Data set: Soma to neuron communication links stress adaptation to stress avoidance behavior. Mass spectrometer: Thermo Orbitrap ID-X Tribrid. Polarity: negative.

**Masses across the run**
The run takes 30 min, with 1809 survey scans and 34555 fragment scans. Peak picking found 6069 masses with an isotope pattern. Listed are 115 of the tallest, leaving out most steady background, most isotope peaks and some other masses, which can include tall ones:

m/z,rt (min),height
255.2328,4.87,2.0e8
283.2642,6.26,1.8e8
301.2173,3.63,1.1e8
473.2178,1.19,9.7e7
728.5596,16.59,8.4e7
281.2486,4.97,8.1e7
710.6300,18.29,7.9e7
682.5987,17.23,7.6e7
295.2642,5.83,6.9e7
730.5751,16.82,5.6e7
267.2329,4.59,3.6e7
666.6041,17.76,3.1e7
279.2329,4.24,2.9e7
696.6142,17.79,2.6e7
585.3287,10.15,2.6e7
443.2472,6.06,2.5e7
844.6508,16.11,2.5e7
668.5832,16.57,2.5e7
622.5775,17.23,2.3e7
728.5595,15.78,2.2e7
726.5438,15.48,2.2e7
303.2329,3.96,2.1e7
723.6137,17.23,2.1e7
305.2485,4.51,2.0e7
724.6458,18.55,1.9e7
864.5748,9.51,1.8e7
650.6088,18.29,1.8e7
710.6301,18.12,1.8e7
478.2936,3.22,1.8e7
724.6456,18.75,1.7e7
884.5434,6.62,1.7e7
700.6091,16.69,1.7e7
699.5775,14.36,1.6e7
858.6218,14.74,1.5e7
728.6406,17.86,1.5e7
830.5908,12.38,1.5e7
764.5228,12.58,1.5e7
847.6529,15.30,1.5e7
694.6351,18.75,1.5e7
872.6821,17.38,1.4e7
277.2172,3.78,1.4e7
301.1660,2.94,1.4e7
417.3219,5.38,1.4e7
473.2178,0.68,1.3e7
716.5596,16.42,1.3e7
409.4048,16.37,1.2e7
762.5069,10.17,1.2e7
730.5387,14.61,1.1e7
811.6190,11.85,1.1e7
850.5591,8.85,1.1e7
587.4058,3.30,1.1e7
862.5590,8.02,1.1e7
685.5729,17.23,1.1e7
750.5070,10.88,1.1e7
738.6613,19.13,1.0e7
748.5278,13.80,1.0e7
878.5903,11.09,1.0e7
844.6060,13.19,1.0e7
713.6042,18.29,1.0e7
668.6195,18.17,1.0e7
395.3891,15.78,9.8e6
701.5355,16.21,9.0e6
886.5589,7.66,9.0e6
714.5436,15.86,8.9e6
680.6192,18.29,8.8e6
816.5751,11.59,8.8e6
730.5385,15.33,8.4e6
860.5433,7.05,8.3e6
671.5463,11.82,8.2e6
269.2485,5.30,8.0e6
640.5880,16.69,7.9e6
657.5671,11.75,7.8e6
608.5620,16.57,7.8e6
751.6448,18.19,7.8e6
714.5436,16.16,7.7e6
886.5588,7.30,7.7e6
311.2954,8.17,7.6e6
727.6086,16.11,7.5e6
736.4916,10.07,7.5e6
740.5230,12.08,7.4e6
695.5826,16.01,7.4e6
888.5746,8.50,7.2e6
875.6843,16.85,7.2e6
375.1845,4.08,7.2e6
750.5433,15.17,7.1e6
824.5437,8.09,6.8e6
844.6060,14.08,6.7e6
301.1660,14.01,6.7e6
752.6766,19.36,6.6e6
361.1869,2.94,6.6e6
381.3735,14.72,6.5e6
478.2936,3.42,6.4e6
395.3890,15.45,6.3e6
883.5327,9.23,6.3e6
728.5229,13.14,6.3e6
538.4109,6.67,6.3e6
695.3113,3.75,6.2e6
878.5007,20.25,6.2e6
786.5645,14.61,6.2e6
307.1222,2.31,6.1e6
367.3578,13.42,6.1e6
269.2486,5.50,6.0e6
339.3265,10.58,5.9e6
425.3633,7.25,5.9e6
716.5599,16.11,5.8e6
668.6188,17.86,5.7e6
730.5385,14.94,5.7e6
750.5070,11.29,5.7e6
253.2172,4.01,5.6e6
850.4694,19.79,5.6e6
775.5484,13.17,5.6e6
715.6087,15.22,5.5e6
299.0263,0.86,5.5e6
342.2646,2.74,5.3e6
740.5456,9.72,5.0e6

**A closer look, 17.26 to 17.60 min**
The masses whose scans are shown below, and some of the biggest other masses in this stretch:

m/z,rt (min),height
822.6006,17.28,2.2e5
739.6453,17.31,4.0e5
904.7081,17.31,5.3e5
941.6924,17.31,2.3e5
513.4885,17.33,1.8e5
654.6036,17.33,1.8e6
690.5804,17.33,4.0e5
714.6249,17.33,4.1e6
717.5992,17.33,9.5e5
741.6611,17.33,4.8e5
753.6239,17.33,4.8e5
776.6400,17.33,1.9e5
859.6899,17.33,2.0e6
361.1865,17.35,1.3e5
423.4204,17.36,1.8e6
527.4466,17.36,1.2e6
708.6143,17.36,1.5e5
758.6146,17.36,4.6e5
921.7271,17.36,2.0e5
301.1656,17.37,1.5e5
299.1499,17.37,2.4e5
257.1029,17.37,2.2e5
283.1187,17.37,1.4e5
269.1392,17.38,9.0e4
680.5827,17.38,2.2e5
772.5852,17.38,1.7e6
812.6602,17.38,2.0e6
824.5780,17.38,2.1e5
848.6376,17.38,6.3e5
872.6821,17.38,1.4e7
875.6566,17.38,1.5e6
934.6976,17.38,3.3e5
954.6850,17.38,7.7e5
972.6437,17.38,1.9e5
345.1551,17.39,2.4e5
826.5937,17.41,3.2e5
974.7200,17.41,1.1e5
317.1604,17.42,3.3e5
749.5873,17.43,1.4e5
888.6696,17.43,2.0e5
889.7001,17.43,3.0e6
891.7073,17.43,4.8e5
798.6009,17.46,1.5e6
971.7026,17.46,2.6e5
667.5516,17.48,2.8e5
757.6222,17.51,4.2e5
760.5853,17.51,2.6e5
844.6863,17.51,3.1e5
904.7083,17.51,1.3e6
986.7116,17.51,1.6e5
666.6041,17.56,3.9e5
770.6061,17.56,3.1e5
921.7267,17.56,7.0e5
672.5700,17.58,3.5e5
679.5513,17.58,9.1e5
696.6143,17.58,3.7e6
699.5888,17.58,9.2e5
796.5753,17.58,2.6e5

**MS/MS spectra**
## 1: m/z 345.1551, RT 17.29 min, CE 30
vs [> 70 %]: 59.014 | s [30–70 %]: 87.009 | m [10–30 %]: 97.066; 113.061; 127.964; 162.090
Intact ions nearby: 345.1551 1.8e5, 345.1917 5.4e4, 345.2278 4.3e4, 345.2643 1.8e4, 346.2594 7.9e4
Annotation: Ion formula C16H25O8-; adduct and structure open.
Peak formulas, by exact mass: 113.061 C6H9O2-; 97.066 C6H9O-; 87.009 C3H3O3-; 59.014 C2H3O2-

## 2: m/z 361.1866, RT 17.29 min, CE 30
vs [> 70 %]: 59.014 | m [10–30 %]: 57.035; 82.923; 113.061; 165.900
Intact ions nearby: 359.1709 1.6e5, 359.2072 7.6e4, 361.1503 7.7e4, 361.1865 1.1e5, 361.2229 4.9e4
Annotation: Ion formula C17H29O8-; adduct and structure open.
Peak formulas, by exact mass: 113.061 C6H9O2-; 59.014 C2H3O2-; 57.035 C3H5O-

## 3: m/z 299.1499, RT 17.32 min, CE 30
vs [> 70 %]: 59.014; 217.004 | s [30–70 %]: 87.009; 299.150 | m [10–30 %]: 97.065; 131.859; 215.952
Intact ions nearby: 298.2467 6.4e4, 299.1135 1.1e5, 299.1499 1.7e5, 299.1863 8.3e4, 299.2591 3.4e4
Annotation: Ion formula probably C15H23O6-. This scan alone may not settle the call. The spectrum may be mixed.
Peak formulas, by exact mass: 299.150 precursor; 97.065 C6H9O-; 87.009 C3H3O3-; 59.014 C2H3O2-

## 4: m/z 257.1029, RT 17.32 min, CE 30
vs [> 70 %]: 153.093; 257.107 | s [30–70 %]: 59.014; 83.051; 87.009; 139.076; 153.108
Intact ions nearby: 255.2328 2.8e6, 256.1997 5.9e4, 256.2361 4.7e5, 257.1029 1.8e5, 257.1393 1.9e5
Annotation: Ion formula probably C12H17O6-. The spectrum may be mixed.
Peak formulas, by exact mass: 153.093 C9H13O2-; 139.076 C8H11O2-; 87.009 C3H3O3-; 83.051 C5H7O-; 59.014 C2H3O2-

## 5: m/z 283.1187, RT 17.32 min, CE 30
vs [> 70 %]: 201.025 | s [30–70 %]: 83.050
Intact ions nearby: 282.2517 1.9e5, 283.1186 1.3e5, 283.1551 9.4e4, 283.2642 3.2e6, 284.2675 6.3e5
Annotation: Ion formula C14H19O6-; adduct and structure open. This scan alone may not settle the call. The spectrum may be mixed.

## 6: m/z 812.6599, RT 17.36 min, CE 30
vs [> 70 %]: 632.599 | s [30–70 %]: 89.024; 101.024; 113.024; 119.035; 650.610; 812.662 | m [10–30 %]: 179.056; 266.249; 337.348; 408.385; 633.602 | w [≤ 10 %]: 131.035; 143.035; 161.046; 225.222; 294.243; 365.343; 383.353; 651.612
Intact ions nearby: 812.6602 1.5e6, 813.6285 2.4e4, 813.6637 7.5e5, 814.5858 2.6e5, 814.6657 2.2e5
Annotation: [M-H]- of HexCer 41:1;O3, C47H91NO9.
Peak formulas, by exact mass: 812.662 precursor; 650.610 C41H80NO4-; 632.599 C41H78NO3-; 408.385 C26H50NO2-; 383.353 C24H47O3-; 365.343 C24H45O2-; 337.348 C23H45O-; 294.243 C18H32NO2-; 266.249 C17H32NO-; 225.222 C15H29O-; 179.056 C6H11O6-; 161.046 C6H9O5-; 143.035 C6H7O4-; 131.035 C5H7O4-; 119.035 C4H7O4-; 113.024 C5H5O3-; 101.024 C4H5O3-; 89.024 C3H5O3-

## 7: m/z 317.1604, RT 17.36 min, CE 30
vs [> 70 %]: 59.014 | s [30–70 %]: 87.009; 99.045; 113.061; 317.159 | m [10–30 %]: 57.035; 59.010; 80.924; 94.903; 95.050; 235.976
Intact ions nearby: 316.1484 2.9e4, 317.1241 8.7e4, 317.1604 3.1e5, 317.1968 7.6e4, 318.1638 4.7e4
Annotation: Ion formula C15H25O7-; adduct and structure open. This scan alone may not settle the call.
Peak formulas, by exact mass: 317.159 precursor; 113.061 C6H9O2-; 99.045 C5H7O2-; 95.050 C6H7O-; 87.009 C3H3O3-; 59.014 C2H3O2-; 57.035 C3H5O-

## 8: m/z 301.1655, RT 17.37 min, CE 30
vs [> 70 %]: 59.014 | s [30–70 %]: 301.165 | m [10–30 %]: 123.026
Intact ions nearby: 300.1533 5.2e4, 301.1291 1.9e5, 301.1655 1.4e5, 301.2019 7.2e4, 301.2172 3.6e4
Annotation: Ion formula C15H25O6-; adduct and structure open. This scan alone may not settle the call. The spectrum may be mixed.
Peak formulas, by exact mass: 301.165 precursor; 59.014 C2H3O2-

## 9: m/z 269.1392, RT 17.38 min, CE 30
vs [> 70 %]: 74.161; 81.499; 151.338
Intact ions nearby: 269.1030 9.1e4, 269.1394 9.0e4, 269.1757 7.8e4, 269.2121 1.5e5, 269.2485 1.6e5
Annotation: Ion formula probably C14H21O5-. This scan alone may not settle the call. The spectrum may be mixed.

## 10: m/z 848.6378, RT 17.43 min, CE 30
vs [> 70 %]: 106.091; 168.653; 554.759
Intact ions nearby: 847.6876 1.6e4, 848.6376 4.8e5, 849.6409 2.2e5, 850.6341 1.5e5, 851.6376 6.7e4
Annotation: Comes out with scan 6, and the two masses fit one molecule, C47H91NO9, as [M-H]- there and [M+Cl]- here. So this ion is probably C47H91ClNO9-.

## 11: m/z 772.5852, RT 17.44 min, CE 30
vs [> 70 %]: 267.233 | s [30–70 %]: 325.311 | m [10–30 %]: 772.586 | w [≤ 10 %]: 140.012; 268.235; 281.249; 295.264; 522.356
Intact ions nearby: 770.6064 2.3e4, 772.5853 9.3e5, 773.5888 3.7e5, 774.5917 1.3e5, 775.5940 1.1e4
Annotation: [M-H]- of PE 17:1_21:0, C43H84NO8P (rule-based lipid annotation).
Peak formulas, by exact mass: 772.586 precursor; 522.356 C26H53NO7P-; 325.311 C21H41O2-; 295.264 C19H35O2-; 281.249 C18H33O2-; 267.233 C17H31O2-; 140.012 C2H7NO4P-

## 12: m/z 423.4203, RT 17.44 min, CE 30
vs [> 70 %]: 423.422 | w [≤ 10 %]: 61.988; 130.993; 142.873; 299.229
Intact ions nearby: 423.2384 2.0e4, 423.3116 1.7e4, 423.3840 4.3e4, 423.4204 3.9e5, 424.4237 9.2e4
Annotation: Ion formula probably C28H55O2-. This scan alone may not settle the call.

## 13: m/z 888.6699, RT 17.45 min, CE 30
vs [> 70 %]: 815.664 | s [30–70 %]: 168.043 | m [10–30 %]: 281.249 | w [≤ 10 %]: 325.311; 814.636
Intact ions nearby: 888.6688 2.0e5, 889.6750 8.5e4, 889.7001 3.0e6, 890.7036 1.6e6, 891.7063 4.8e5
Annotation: Ion formula probably C49H95NO10P-.

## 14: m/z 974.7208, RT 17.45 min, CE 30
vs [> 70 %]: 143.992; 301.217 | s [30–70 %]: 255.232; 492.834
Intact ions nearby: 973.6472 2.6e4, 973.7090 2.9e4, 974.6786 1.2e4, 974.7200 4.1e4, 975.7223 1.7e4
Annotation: Ion formula probably C57H101NO9P-. This scan alone may not settle the call.
Possible structures for C57H102NO9P [M-H]- (probability): CCC=CCC=CCC=CCC=CCC=CCCCC(=O)OCC(COP(=O)(O)OCCNC(=O)CCCCCCC)OC(=O)CCCCCCCCCCCCCCCCCCCCCCC: 0.10; CCC=CCC=CCC=CCC=CCC=CCCCC(=O)OCC(COP(=O)(O)OCCNC(=O)CCCCC)OC(=O)CCCCCCCCCCCCCCCCCCCCCCCCC: 0.04; CCC=CCC=CCC=CCC=CCC=CCCCC(=O)OCC(COP(=O)(O)OCCNC(=O)CCCCCCCCC)OC(=O)CCCCCCCCCCCCCCCCCCCCC: 0.04; something else: 0.82
Peak formulas, by exact mass: 301.217 C20H29O2-; 255.232 C16H31O2-

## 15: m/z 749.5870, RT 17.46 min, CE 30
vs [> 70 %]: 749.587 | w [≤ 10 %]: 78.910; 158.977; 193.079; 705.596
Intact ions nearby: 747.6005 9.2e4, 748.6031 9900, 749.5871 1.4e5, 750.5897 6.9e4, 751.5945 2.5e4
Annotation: Ion formula probably C52H77O3-. This scan alone may not settle the call.

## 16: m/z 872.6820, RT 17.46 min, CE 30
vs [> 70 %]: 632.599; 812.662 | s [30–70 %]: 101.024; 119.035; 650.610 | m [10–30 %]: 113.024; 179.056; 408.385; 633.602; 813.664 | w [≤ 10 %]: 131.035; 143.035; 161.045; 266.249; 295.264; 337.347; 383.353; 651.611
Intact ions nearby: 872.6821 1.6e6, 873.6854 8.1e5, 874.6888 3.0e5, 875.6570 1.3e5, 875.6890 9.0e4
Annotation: Likely formula C47H91NO9 ([M+CH3COO]-, ion C49H94NO11-). Likely class: Sphingolipids.
Peak formulas, by exact mass: 812.662 C47H90NO9- loss of C2H4O2; 650.610 C41H80NO4-; 632.599 C41H78NO3-; 408.385 C26H50NO2-; 383.353 C24H47O3-; 337.347 C23H45O-; 295.264 C19H35O2-; 266.249 C17H32NO-; 179.056 C6H11O6-; 161.045 C6H9O5-; 143.035 C6H7O4-; 131.035 C5H7O4-; 119.035 C4H7O4-; 113.024 C5H5O3-; 101.024 C4H5O3-

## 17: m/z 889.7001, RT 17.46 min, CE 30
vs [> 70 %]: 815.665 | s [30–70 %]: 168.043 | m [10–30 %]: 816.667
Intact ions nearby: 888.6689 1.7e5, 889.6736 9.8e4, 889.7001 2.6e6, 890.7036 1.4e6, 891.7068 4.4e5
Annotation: [M+CH3COO]- of SM 42:1;O3, C47H95N2O7P.
Peak formulas, by exact mass: 815.665 C46H92N2O7P- loss of C3H6O2; 168.043 C4H11NO4P-

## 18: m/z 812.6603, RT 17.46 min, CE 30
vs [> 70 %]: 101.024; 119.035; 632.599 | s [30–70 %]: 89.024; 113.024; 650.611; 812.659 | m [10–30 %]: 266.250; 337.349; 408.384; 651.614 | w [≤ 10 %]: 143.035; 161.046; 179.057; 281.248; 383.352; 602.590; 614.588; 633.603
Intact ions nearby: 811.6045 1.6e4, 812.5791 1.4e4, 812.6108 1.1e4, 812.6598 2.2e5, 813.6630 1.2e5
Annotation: Appears at about the same time as scan 16, and together they fit one molecule, C47H91NO9, as [M+CH3COO]- there and [M-H]- here. [M-H]- of HexCer 41:1;O3, C47H91NO9.
Peak formulas, by exact mass: 812.659 precursor; 650.611 C41H80NO4-; 632.599 C41H78NO3-; 614.588 C41H76NO2-; 602.590 C40H76NO2-; 408.384 C26H50NO2-; 383.352 C24H47O3-; 281.248 C18H33O2-; 179.057 C6H11O6-; 161.046 C6H9O5-; 143.035 C6H7O4-; 119.035 C4H7O4-; 113.024 C5H5O3-; 101.024 C4H5O3-; 89.024 C3H5O3-

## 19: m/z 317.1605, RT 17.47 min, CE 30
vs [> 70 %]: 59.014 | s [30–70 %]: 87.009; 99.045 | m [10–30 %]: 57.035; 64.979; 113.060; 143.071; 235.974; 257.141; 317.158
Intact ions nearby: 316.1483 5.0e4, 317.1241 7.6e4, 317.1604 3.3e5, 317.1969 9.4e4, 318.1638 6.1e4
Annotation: Ion formula C15H25O7-; adduct and structure open.
Peak formulas, by exact mass: 317.158 precursor; 143.071 C7H11O3-; 113.060 C6H9O2-; 99.045 C5H7O2-; 87.009 C3H3O3-; 59.014 C2H3O2-; 57.035 C3H5O-

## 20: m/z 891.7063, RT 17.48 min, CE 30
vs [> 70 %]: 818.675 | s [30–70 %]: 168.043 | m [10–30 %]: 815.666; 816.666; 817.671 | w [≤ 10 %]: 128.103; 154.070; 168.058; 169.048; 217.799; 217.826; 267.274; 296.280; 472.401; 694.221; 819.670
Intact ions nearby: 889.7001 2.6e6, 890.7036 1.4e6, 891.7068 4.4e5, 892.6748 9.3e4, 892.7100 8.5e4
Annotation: Ion formula probably C49H98N2O9P-. What was isolated is the M+2 isotope of that ion.

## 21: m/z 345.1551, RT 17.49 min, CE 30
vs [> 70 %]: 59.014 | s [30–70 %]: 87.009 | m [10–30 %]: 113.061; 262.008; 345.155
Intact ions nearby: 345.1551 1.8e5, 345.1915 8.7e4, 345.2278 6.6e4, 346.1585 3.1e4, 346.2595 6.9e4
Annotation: Ion formula C16H25O8-; adduct and structure open.
Peak formulas, by exact mass: 345.155 precursor; 113.061 C6H9O2-; 87.009 C3H3O3-; 59.014 C2H3O2-

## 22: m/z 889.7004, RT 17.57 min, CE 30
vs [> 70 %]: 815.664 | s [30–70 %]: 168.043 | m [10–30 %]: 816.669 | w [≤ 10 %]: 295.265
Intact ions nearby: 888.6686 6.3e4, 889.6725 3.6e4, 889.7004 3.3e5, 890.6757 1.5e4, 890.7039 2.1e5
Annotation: [M+CH3COO]- of SM 42:1;O3, C47H95N2O7P.
Peak formulas, by exact mass: 815.664 C46H92N2O7P- loss of C3H6O2; 295.265 C19H35O2-; 168.043 C4H11NO4P-

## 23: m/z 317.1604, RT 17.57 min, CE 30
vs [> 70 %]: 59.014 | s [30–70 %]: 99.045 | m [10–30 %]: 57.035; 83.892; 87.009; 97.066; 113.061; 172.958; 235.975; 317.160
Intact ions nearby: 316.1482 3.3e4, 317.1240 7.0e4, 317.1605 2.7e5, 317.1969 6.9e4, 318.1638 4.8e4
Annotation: Ion formula C15H25O7-; adduct and structure open.
Peak formulas, by exact mass: 317.160 precursor; 113.061 C6H9O2-; 99.045 C5H7O2-; 97.066 C6H9O-; 87.009 C3H3O3-; 59.014 C2H3O2-; 57.035 C3H5O-

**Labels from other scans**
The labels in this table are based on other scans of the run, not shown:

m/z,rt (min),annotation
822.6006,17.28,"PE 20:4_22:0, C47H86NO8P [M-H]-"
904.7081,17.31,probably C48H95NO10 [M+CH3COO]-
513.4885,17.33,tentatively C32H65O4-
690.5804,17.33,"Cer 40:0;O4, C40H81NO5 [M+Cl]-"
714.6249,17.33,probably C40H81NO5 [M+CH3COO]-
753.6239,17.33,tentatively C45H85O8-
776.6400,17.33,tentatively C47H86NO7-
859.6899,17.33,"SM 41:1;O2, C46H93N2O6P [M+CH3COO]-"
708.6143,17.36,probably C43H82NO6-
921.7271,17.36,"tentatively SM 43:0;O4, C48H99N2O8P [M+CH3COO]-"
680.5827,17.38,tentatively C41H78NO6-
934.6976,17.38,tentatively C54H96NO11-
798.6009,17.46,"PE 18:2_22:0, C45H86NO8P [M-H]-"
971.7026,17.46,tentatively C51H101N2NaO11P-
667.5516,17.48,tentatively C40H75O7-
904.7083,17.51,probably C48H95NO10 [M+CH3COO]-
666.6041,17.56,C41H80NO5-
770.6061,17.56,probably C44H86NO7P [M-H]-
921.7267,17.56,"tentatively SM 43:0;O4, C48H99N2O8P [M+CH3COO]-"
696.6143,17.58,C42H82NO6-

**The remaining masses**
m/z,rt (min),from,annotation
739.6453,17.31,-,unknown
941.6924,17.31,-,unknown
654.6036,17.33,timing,probably [M-H]- of the molecule that gives 690.5804 (Cer 40:0;O4)
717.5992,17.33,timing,probably [M+NO3]- of the molecule that gives 690.5804 (Cer 40:0;O4)
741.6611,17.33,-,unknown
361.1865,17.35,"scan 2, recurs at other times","C17H29O8- (perhaps background, or a peak's tail)"
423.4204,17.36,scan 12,tentatively C28H55O2-
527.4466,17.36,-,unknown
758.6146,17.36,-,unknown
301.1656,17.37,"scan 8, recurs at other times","probably C15H25O6- (the spectrum may be mixed) (perhaps background, or a peak's tail)"
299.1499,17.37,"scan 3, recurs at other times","tentatively C15H23O6- (the spectrum may be mixed) (perhaps background, or a peak's tail)"
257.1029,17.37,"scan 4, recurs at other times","tentatively C12H17O6- (the spectrum may be mixed) (perhaps background, or a peak's tail)"
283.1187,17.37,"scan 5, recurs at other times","probably C14H19O6- (the spectrum may be mixed) (perhaps background, or a peak's tail)"
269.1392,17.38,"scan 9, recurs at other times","tentatively C14H21O5- (the spectrum may be mixed) (perhaps background, or a peak's tail)"
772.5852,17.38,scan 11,"PE 17:1_21:0, C43H84NO8P [M-H]-"
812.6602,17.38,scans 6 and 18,"HexCer 41:1;O3, C47H91NO9 [M-H]-"
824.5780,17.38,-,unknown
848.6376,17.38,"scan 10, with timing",probably [M+Cl]- of the molecule that gives 812.6602 (HexCer 41:1;O3)
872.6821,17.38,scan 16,probably C47H91NO9 [M+CH3COO]-
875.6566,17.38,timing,probably [M+NO3]- of the molecule that gives 812.6602 (HexCer 41:1;O3)
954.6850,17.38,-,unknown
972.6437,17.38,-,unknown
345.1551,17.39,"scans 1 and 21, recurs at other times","C16H25O8- (perhaps background, or a peak's tail)"
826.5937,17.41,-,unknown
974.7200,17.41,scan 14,tentatively C57H101NO9P-
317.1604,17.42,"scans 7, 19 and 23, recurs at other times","probably C15H25O7- (perhaps background, or a peak's tail)"
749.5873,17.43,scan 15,tentatively C52H77O3-
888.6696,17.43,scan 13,tentatively C49H95NO10P-
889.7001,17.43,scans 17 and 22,"SM 42:1;O3, C47H95N2O7P [M+CH3COO]-"
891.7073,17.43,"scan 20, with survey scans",probably an isotope peak of 889.7001
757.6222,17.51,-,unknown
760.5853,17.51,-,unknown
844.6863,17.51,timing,probably [M-H]- of the molecule that gives 904.7083 (C48H95NO10)
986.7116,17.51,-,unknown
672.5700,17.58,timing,probably [M+Cl]- of the molecule that gives 696.6143 (C40H79NO4)
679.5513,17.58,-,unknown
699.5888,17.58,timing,probably [M+NO3]- of the molecule that gives 696.6143 (C40H79NO4)
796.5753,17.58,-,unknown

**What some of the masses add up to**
- At 17.33 min, 3 masses probably come from one molecule, Cer 40:0;O4 (C40H81NO5): 690.5804 [M+Cl]-, 654.6036 [M-H]- and 717.5992 [M+NO3]-.
- At 17.38 min, 3 masses probably come from one molecule, HexCer 41:1;O3 (C47H91NO9): 812.6602 [M-H]-, 848.6376 [M+Cl]- and 875.6566 [M+NO3]-.
- At 17.51 min, 2 masses probably come from one molecule, C48H95NO10: 904.7083 [M+CH3COO]- and 844.6863 [M-H]-.
- At 17.58 min, 3 masses probably come from one molecule, C40H79NO4: 696.6143 [M+CH3COO]-, 672.5700 [M+Cl]- and 699.5888 [M+NO3]-.